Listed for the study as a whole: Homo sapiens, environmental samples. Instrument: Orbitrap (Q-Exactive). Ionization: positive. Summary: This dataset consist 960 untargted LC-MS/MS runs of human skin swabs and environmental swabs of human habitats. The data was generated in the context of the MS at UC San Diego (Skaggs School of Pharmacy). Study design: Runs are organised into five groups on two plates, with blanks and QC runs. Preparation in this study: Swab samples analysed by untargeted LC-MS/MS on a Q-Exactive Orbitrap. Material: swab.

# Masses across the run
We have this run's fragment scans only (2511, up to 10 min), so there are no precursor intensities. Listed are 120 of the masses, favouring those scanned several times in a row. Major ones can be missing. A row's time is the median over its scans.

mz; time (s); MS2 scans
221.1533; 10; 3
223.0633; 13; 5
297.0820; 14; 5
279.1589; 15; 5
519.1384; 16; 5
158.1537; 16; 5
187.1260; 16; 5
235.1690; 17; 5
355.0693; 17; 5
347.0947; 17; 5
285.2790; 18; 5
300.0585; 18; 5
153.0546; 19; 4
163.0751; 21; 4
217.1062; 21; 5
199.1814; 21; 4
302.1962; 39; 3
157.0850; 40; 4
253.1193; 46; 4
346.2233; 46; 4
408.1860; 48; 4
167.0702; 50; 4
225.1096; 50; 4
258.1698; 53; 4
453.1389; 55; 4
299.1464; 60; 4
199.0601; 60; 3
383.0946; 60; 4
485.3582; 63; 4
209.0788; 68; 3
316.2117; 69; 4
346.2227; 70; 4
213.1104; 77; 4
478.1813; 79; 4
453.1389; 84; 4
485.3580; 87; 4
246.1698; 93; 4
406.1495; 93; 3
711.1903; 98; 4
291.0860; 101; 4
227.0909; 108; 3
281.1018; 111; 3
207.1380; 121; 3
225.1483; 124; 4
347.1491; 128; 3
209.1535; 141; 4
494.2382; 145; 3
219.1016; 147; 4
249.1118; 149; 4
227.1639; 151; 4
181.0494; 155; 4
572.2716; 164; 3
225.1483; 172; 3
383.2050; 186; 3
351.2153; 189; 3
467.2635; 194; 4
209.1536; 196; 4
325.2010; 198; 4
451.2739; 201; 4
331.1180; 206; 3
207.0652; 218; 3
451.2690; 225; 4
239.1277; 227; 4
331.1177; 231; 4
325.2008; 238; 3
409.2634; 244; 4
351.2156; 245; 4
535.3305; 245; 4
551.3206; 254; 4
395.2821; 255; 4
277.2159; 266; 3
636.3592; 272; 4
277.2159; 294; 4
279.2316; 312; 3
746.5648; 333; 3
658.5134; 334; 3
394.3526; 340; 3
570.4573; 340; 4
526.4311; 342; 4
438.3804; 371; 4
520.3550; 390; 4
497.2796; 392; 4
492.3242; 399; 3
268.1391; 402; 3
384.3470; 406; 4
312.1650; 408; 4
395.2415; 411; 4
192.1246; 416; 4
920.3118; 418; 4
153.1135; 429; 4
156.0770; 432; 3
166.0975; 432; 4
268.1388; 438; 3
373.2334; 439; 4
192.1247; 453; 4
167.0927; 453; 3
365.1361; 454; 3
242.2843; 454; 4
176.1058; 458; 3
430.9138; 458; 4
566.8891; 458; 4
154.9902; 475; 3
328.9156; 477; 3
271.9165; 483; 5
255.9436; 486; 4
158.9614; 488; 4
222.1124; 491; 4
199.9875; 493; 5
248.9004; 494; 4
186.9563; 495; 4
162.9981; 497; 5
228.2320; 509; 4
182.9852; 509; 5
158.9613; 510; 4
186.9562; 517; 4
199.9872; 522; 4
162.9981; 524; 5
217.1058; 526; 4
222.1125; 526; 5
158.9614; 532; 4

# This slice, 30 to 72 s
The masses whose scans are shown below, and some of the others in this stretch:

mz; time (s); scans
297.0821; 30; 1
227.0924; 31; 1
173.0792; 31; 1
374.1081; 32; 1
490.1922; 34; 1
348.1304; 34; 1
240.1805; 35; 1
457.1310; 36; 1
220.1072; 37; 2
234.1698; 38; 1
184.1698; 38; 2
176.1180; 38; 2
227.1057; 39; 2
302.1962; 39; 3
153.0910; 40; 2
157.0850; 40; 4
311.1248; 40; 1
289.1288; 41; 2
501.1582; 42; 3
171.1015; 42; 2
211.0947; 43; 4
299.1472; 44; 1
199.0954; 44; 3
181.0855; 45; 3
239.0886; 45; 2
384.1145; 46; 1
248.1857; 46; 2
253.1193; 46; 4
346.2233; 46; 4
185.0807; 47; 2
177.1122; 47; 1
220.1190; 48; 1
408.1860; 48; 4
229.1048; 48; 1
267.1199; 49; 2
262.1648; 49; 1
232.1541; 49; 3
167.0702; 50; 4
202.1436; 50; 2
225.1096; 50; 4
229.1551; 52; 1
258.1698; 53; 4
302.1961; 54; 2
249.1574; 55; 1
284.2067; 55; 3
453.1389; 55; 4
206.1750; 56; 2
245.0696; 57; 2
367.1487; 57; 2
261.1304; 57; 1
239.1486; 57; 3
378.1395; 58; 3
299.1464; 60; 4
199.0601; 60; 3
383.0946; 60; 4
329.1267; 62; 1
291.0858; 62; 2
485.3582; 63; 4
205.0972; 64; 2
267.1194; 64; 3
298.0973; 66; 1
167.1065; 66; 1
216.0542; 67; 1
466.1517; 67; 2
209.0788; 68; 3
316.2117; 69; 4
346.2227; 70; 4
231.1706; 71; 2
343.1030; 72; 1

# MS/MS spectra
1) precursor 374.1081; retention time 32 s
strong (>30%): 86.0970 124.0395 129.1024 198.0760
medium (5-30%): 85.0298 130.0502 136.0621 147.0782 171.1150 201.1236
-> Composition C15H20NO10+; not identified further. A better scan would help confirm this.

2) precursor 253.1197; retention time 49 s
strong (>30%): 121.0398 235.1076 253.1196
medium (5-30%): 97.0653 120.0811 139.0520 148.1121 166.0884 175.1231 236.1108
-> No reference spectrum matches. Formula: undetermined. Low-mass fragments fit 148.1121 C10H14N+, 120.0811 C8H10N+, 97.0653 C6H9O+.

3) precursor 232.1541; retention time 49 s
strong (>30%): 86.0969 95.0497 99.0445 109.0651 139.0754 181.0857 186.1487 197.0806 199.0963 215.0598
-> Tentative composition C11H22NO4+. Some main peaks are unassigned, so the spectrum may be mixed.

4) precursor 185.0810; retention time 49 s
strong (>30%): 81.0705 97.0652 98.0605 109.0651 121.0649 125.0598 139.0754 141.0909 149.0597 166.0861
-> Ion C9H13O4+, likely [M+H]+ of C9H12O4; structure open. Confidence 0.79.
Assigned peaks:
149.0597 = C9H9O2+ loss of 2 H2O
141.0909 = C8H13O2+ loss of CO2
139.0754 = C8H11O2+ loss of CH2O2
125.0598 = C7H9O2+ loss of C2H4O2
121.0649 = C8H9O+ loss of CH2O2 + H2O
109.0651 = C7H9O+ loss of C2H4O3
97.0652 = C6H9O+ loss of C3H4O3
81.0705 = C6H9+

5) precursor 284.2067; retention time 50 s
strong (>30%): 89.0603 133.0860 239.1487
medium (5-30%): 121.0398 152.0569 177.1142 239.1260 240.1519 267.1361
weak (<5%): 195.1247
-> Ion C12H30NO6+, likely [M+NH4]+ of C12H26O6; structure open. Confidence 0.86. Class: Organooxygen compounds. A better scan would help confirm this.
Possible structures for C12H26O6 [M+NH4]+ (probability):
3,6,9,12,15-Pentaoxaheptadecan-1-ol, CCOCCOCCOCCOCCOCCO 49%
something else 51%
Assigned peaks:
239.1487 = C10H23O6+ loss of C2H7N
89.0603 = C4H9O2+

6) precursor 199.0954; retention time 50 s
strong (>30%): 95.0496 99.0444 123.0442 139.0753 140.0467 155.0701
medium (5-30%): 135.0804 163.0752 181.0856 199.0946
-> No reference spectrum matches. Formula: undetermined. Losses from the precursor: H2O to 181.0856, 2 H2O to 163.0752, C2H4O2 to 139.0753. Low-mass fragments fit 155.0701 C8H11O3+, 123.0442 C7H7O2+, 99.0444 C5H7O2+, 95.0496 C6H7O+.

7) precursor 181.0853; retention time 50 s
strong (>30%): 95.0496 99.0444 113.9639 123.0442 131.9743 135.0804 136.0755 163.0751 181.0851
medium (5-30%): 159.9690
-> Composition C10H13O3+; not identified further. A better scan would help confirm this. Confidence 0.95.
Assigned peaks:
181.0851 = precursor
163.0751 = C10H11O2+ loss of H2O
123.0442 = C7H7O2+ loss of C3H6O
99.0444 = C5H7O2+ loss of C5H6O
95.0496 = C6H7O+ loss of C4H6O2

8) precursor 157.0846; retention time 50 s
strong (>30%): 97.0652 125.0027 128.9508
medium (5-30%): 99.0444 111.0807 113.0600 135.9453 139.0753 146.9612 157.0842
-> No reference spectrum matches. Formula: undetermined. Losses from the precursor: H2O to 139.0753. Low-mass fragments fit 113.0600 C6H9O2+, 111.0807 C7H11O+, 99.0444 C5H7O2+, 97.0652 C6H9O+.

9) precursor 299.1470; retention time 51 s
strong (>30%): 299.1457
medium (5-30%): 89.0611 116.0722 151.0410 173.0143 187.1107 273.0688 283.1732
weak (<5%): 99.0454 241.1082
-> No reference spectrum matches. Formula: undetermined.

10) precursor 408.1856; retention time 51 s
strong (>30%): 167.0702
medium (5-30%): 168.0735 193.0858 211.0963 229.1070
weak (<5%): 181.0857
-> [M+NH4]+ of C17H26O10; a weak lead is COc1cc(CC(O)CO)cc(OC)c1OC1OC(CO)C(O)C(O)C1O or something close to it. Confidence 0.53.
Assigned peaks:
229.1070 = C11H17O5+
211.0963 = C11H15O4+
193.0858 = C11H13O3+
167.0702 = C9H11O3+

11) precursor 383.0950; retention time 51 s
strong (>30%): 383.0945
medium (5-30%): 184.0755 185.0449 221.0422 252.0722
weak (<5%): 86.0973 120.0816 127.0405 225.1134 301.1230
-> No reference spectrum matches. Formula: undetermined. Losses from the precursor: C6H10O5 to 221.0422.

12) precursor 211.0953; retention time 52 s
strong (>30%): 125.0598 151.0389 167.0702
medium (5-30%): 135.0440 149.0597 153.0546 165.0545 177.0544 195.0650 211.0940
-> Tentative composition C11H15O4+. A better scan would help confirm this. Confidence 0.61.
Assigned peaks:
195.0650 = C10H11O4+ loss of CH4
177.0544 = C10H9O3+
167.0702 = C9H11O3+ loss of C2H4O
165.0545 = C9H9O3+ loss of C2H6O
153.0546 = C8H9O3+ loss of C3H6O
151.0389 = C8H7O3+ loss of C3H8O
149.0597 = C9H9O2+ loss of C2H6O2
135.0440 = C8H7O2+ loss of C3H8O2
125.0598 = C7H9O2+ loss of C4H6O2

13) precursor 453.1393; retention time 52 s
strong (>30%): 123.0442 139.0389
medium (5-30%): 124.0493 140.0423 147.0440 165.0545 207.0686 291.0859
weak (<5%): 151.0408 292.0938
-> [M+H]+ of C21H24O11; a weak lead is Catechin 7-O-glucopyranoside, OCC1OC(Oc2cc(O)c3c(c2)OC(c2ccc(O)c(O)c2)C(O)C3)C(O)C(O)C1O or something close to it. Confidence 0.50. Class: Flavonoids.
Assigned peaks:
291.0859 = C15H15O6+
165.0545 = C9H9O3+
147.0440 = C9H7O2+
139.0389 = C7H7O3+
123.0442 = C7H7O2+

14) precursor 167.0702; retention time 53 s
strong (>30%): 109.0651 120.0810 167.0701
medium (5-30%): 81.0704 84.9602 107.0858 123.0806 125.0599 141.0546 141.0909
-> Elutes with scan 4, and together they fit one molecule, C9H12O4, as [M+H]+ there and [M+H-H2O]+ here. Without that clue: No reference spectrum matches. Formula: undetermined. Losses from the precursor: C2H2O to 125.0599, C3H2O3 to 81.0704. Low-mass fragments fit 141.0546 C7H9O3+, 125.0599 C7H9O2+, 109.0651 C7H9O+, 107.0858 C8H11+, 81.0704 C6H9+.

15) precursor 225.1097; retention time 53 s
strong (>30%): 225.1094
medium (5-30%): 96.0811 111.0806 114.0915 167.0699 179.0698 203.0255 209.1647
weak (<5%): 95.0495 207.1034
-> Ion C10H18NaO4+, likely [M+Na]+ of C10H18O4; structure open.

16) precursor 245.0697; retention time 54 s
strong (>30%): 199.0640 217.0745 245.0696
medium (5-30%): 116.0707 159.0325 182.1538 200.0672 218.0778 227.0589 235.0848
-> Likely metal adduct ion. A better scan would help confirm this. Confidence 0.83.

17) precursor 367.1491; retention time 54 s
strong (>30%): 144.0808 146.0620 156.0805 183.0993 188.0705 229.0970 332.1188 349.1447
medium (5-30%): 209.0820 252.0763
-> Ion C17H23N2O7+, likely [M+H]+ of C17H22N2O7; structure open.

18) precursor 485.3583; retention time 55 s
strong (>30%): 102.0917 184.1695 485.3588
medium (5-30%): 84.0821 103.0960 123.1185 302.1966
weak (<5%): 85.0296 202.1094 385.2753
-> Likely CC1(C)CC(OC(=O)CCC(=O)OC2CC(C)(C)N(CCO)C(C)(C)C2)CC(C)(C)N1CCO (C26H48N2O6, [M+H]+). Confidence 0.71. Class: Piperidines.
Possible structures for C26H48N2O6 [M+H]+ (probability):
CC1(C)CC(OC(=O)CCC(=O)OC2CC(C)(C)N(CCO)C(C)(C)C2)CC(C)(C)N1CCO 71%
CCON1C(C)(C)CC(OC(=O)CCC(=O)OC2CC(C)(C)N(OCC)C(C)(C)C2)CC1(C)C 4%
something else 25%
Assigned peaks:
485.3588 = precursor
302.1966 = C15H28NO5+
184.1695 = C11H22NO+
102.0917 = C5H12NO+

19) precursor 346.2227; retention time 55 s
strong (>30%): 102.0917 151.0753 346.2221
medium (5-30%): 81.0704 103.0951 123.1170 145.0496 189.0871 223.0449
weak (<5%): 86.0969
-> Ion C17H32NO6+, likely [M+H]+ of C17H31NO6; structure open. A better scan would help confirm this. Confidence 0.91.
Possible structures for C17H31NO6 [M+H]+ (probability):
CC1(C)CC(O)CC(C)(C)N1CCOC(=O)CCC(=O)OCCO (in silico) 15%
COC(=O)CC(OCCN1C(C)(C)CC(O)CC1(C)C)C(=O)OC 4%
something else 81%
Assigned peaks:
346.2221 = precursor
151.0753 = C9H11O2+
145.0496 = C6H9O4+
123.1170 = C9H15+
102.0917 = C5H12NO+
86.0969 = C5H12N+
81.0704 = C6H9+

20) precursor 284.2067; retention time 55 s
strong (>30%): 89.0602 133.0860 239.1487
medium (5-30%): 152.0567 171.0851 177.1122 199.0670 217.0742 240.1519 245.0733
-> Ion C12H30NO6+, likely [M+NH4]+ of C12H26O6; structure open. A better scan would help confirm this. Confidence 0.79.
Assigned peaks:
239.1487 = C10H23O6+ loss of C2H7N
89.0602 = C4H9O2+

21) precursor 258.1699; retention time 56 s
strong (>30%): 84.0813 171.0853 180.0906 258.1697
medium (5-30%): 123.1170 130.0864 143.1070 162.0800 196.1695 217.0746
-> Tentative composition C13H24NO4+.

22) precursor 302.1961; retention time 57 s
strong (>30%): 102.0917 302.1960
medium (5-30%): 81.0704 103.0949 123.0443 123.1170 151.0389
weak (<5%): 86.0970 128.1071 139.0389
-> Tentatively CC1(C)CC(OC(=O)CCC(=O)O)CC(C)(C)N1CCO (C15H27NO5, [M+H]+). Confidence 0.64.
Possible structures for C15H27NO5 [M+H]+ (probability):
CC1(C)CC(OC(=O)CCC(=O)O)CC(C)(C)N1CCO 64%
CC1(C)CC(O)CC(C)(C)N1CCOC(=O)CCC(=O)O 5%
CCON1C(C)(C)CC(OC(=O)CCC(=O)O)CC1(C)C 4%
CC(O)N1C(C)(C)CC(OC(=O)CCC(=O)O)CC1(C)C 3%
something else 24%
Assigned peaks:
302.1960 = precursor
151.0389 = C8H7O3+
123.1170 = C9H15+
123.0443 = C7H7O2+
102.0917 = C5H12NO+
81.0704 = C6H9+

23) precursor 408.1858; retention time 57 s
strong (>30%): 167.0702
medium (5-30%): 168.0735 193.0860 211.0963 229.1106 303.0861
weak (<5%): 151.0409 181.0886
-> [M+NH4]+ of C17H26O10; a weak lead is COc1cc(CC(O)CO)cc(OC)c1OC1OC(CO)C(O)C(O)C1O or something close to it. Confidence 0.53.
Assigned peaks:
211.0963 = C11H15O4+
193.0860 = C11H13O3+
167.0702 = C9H11O3+

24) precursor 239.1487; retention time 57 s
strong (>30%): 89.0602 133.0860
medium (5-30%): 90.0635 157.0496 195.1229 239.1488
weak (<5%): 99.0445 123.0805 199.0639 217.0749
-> [M+H]+ of C10H22O6; a weak lead is pentaethylene glycol, OCCOCCOCCOCCOCCO or something close to it. Confidence 0.58. Class: Organooxygen compounds.
Possible structures for C10H22O6 [M+H]+ (probability):
pentaethylene glycol, OCCOCCOCCOCCOCCO 48%
something else 52%
Assigned peaks:
239.1488 = precursor
195.1229 = C8H19O5+ loss of C2H4O
99.0445 = C5H7O2+
89.0602 = C4H9O2+

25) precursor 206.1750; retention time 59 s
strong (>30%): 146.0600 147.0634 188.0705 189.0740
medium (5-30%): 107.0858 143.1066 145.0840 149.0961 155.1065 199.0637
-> Tentative composition C10H24NO3+. Some main peaks are unassigned, so the spectrum may be mixed.

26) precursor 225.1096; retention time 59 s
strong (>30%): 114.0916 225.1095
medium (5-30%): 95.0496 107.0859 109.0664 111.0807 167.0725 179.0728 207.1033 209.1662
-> Tentative composition C10H18NaO4+. A better scan would help confirm this.

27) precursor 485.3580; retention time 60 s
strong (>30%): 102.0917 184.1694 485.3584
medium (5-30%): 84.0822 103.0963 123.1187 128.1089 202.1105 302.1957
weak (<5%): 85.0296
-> Likely CC1(C)CC(OC(=O)CCC(=O)OC2CC(C)(C)N(CCO)C(C)(C)C2)CC(C)(C)N1CCO (C26H48N2O6, [M+H]+). Confidence 0.71. Class: Piperidines.
Possible structures for C26H48N2O6 [M+H]+ (probability):
CC1(C)CC(OC(=O)CCC(=O)OC2CC(C)(C)N(CCO)C(C)(C)C2)CC(C)(C)N1CCO 71%
CCON1C(C)(C)CC(OC(=O)CCC(=O)OC2CC(C)(C)N(OCC)C(C)(C)C2)CC1(C)C 4%
something else 25%
Assigned peaks:
485.3584 = precursor
302.1957 = C15H28NO5+
184.1694 = C11H22NO+
102.0917 = C5H12NO+

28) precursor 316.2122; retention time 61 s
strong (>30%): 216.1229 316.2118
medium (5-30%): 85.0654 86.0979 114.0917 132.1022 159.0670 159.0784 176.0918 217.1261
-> Ion C16H30NO5+, likely [M+H]+ of C16H29NO5; structure open. A better scan would help confirm this. Confidence 0.92.
Possible structures for C16H29NO5 [M+H]+ (probability):
COC(=O)CCC(=O)OCCN1C(C)(C)CC(O)CC1(C)C 44%
C=C(CC(=O)OC)OOCCN1C(C)(C)CC(O)CC1(C)C 5%
COC(=O)CCC(=O)OCCN1C(C)(C)CCC(O)C1(C)C 3%
something else 48%
Assigned peaks:
316.2118 = precursor
216.1229 = C10H18NO4+
176.0918 = C7H14NO4+
159.0670 = C10H9NO+•
132.1022 = C6H14NO2+
114.0917 = C6H12NO+
85.0654 = C5H9O+

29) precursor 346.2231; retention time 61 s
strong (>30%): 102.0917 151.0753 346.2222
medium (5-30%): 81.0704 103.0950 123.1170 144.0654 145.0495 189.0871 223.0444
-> Ion C17H32NO6+, likely [M+H]+ of C17H31NO6; structure open. A better scan would help confirm this. Confidence 0.82.
Possible structures for C17H31NO6 [M+H]+ (probability):
CC1(C)CC(O)CC(C)(C)N1CCOC(=O)CCC(=O)OCCO (in silico) 13%
COC(=O)CC(OCCN1C(C)(C)CC(O)CC1(C)C)C(=O)OC 4%
something else 83%
Assigned peaks:
346.2222 = precursor
151.0753 = C9H11O2+
145.0495 = C6H9O4+
144.0654 = C6H10NO3+
123.1170 = C9H15+
102.0917 = C5H12NO+
81.0704 = C6H9+

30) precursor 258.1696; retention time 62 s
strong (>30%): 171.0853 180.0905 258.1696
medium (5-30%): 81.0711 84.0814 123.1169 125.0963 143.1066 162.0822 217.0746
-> Tentative composition C13H24NO4+. A better scan would help confirm this.

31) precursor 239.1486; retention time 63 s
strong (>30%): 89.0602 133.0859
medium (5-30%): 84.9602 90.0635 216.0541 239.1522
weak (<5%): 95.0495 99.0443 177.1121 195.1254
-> [M+H]+ of C10H22O6; a weak lead is pentaethylene glycol, OCCOCCOCCOCCOCCO or something close to it. Confidence 0.58. Class: Organooxygen compounds.
Possible structures for C10H22O6 [M+H]+ (probability):
pentaethylene glycol, OCCOCCOCCOCCOCCO 46%
something else 54%
Assigned peaks:
177.1121 = C8H17O4+ loss of C2H6O2
89.0602 = C4H9O2+

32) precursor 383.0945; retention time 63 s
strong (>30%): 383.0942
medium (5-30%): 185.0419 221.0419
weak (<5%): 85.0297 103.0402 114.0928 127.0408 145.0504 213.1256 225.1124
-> Likely Benzoic acid + 1O, 2MeO, O-Hex, COc1cc(C(=O)OC2OC(CO)C(O)C(O)C2O)cc(OC)c1O or a close isomer (C15H20O10, [M+Na]+). Confidence 0.80. Class: Tannins.
Possible structures for C15H20O10 [M+Na]+ (probability):
Benzoic acid + 1O, 2MeO, O-Hex, COc1cc(C(=O)OC2OC(CO)C(O)C(O)C2O)cc(OC)c1O 13%
Glucosyringic acid, COc1cc(C(=O)O)cc(OC)c1OC1OC(CO)C(O)C(O)C1O 4%
something else 83%
Assigned peaks:
383.0942 = precursor
225.1124 = C12H17O4+
221.0419 = C9H10NaO5+
185.0419 = C6H10NaO5+
145.0504 = C6H9O4+

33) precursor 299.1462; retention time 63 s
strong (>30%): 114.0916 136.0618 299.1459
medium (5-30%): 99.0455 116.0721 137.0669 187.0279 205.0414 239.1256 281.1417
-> Tentative composition C11H19N6O4+. Confidence 0.76.
Assigned peaks:
299.1459 = precursor
239.1256 = C9H15N6O2+ loss of C2H4O2
136.0618 = C5H6N5+
114.0916 = C6H12NO+

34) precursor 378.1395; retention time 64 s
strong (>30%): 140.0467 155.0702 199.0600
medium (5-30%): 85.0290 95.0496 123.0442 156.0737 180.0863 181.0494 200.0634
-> Comes out with scan 32, and the two masses fit one molecule, C15H20O10, as [M+Na]+ there and [M+NH4]+ here. Going by this scan only: Glucosyringic acid, COc1cc(C(=O)O)cc(OC)c1OC1OC(CO)C(O)C(O)C1O or a close isomer (C15H20O10, [M+NH4]+). Confidence 0.94. Class: Tannins.
Possible structures for C15H20O10 [M+NH4]+ (probability):
Glucosyringic acid, COc1cc(C(=O)O)cc(OC)c1OC1OC(CO)C(O)C(O)C1O 40%
Benzoic acid + 1O, 2MeO, O-Hex, COc1cc(C(=O)OC2OC(CO)C(O)C(O)C2O)cc(OC)c1O 12%
something else 48%
Assigned peaks:
199.0600 = C9H11O5+
181.0494 = C9H9O4+
180.0863 = C6H14NO5+
155.0702 = C8H11O3+
140.0467 = C7H8O3+•
123.0442 = C7H7O2+
95.0496 = C6H7O+
85.0290 = C4H5O2+

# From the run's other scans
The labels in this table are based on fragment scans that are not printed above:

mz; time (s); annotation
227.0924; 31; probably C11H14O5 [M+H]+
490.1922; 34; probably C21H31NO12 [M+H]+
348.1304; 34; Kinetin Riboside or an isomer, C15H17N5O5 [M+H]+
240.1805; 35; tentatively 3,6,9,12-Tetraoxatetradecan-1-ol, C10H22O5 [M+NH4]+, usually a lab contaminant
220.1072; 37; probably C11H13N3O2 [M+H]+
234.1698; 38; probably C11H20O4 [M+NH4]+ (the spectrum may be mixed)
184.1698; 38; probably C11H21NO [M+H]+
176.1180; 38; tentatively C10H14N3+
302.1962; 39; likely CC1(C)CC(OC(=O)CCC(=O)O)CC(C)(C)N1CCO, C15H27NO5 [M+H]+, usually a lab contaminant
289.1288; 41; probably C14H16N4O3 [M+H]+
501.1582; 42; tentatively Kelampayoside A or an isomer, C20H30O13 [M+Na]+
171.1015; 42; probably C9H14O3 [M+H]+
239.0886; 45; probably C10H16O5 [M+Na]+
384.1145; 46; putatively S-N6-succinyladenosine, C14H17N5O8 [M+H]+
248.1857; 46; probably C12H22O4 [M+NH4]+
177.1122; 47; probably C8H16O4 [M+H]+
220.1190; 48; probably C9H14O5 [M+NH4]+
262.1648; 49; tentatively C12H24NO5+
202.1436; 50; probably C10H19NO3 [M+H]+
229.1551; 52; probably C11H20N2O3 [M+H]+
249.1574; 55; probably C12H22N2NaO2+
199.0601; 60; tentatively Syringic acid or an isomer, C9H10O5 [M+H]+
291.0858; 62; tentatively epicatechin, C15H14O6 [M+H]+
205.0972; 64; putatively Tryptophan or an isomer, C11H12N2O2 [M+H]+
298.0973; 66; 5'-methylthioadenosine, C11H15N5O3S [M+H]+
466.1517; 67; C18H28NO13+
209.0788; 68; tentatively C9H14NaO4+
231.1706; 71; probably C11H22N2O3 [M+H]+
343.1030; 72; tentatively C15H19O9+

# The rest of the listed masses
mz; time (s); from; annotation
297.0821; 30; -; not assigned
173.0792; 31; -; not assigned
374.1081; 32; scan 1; probably C15H20NO10+
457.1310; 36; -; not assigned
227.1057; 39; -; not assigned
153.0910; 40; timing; probably [M+H-H2O]+ of the molecule that gives 171.1015 (C9H14O3)
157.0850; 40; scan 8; not assigned
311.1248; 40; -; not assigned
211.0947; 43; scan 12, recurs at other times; tentatively C11H15O4+ (perhaps background, or a peak's tail)
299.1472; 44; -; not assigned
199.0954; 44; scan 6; not assigned
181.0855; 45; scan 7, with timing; probably [M+H-2H2O]+ of the molecule that gives 239.0886 (C10H16O5)
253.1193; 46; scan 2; not assigned
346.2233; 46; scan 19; probably C17H31NO6 [M+H]+
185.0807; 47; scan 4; probably C9H12O4 [M+H]+
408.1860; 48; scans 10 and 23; tentatively COc1cc(CC(O)CO)cc(OC)c1OC1OC(CO)C(O)C(O)C1O or an isomer, C17H26O10 [M+NH4]+
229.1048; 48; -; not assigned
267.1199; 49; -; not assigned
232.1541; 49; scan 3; tentatively C11H22NO4+ (the spectrum may be mixed)
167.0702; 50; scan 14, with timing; probably [M+H-H2O]+ of the molecule that gives 185.0807 (C9H12O4)
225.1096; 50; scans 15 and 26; probably C10H18O4 [M+Na]+
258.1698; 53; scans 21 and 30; tentatively C13H24NO4+
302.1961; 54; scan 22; tentatively CC1(C)CC(OC(=O)CCC(=O)O)CC(C)(C)N1CCO, C15H27NO5 [M+H]+, usually a lab contaminant
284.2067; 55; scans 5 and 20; probably C12H26O6 [M+NH4]+
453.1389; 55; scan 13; tentatively Catechin 7-O-glucopyranoside or an isomer, C21H24O11 [M+H]+
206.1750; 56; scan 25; tentatively C10H24NO3+ (the spectrum may be mixed)
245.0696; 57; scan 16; probably a metal adduct ion
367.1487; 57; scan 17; probably C17H22N2O7 [M+H]+
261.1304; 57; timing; probably [M+Na]+ of the molecule that gives 239.1486 (tentatively pentaethylene glycol or an isomer), usually a lab contaminant
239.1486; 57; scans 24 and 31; tentatively pentaethylene glycol or an isomer, C10H22O6 [M+H]+, usually a lab contaminant
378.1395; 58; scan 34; Glucosyringic acid or an isomer, C15H20O10 [M+NH4]+
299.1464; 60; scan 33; tentatively C11H19N6O4+
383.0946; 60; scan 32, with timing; likely Benzoic acid + 1O, 2MeO, O-Hex or an isomer, C15H20O10 [M+Na]+, though it may just be [M+Na]+ of the molecule that gives 378.1395 (Glucosyringic acid or an isomer)
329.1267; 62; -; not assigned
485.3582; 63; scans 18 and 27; likely CC1(C)CC(OC(=O)CCC(=O)OC2CC(C)(C)N(CCO)C(C)(C)C2)CC(C)(C)N1CCO, C26H48N2O6 [M+H]+, usually a lab contaminant
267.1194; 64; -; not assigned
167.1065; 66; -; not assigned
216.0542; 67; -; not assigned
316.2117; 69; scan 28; probably C16H29NO5 [M+H]+
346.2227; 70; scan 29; probably C17H31NO6 [M+H]+

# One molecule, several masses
- At 42 s, 2 masses probably come from one molecule, C9H14O3: 171.1015 [M+H]+ and 153.0910 [M+H-H2O]+.
- At 45 s, 2 masses probably come from one molecule, C10H16O5: 239.0886 [M+Na]+ and 181.0855 [M+H-2H2O]+.
- At 47 s, 2 masses probably come from one molecule, C9H12O4: 185.0807 [M+H]+ and 167.0702 [M+H-H2O]+.
- At 57 s, 2 masses probably come from one molecule, tentatively pentaethylene glycol or an isomer (C10H22O6), usually a lab contaminant: 239.1486 [M+H]+ and 261.1304 [M+Na]+.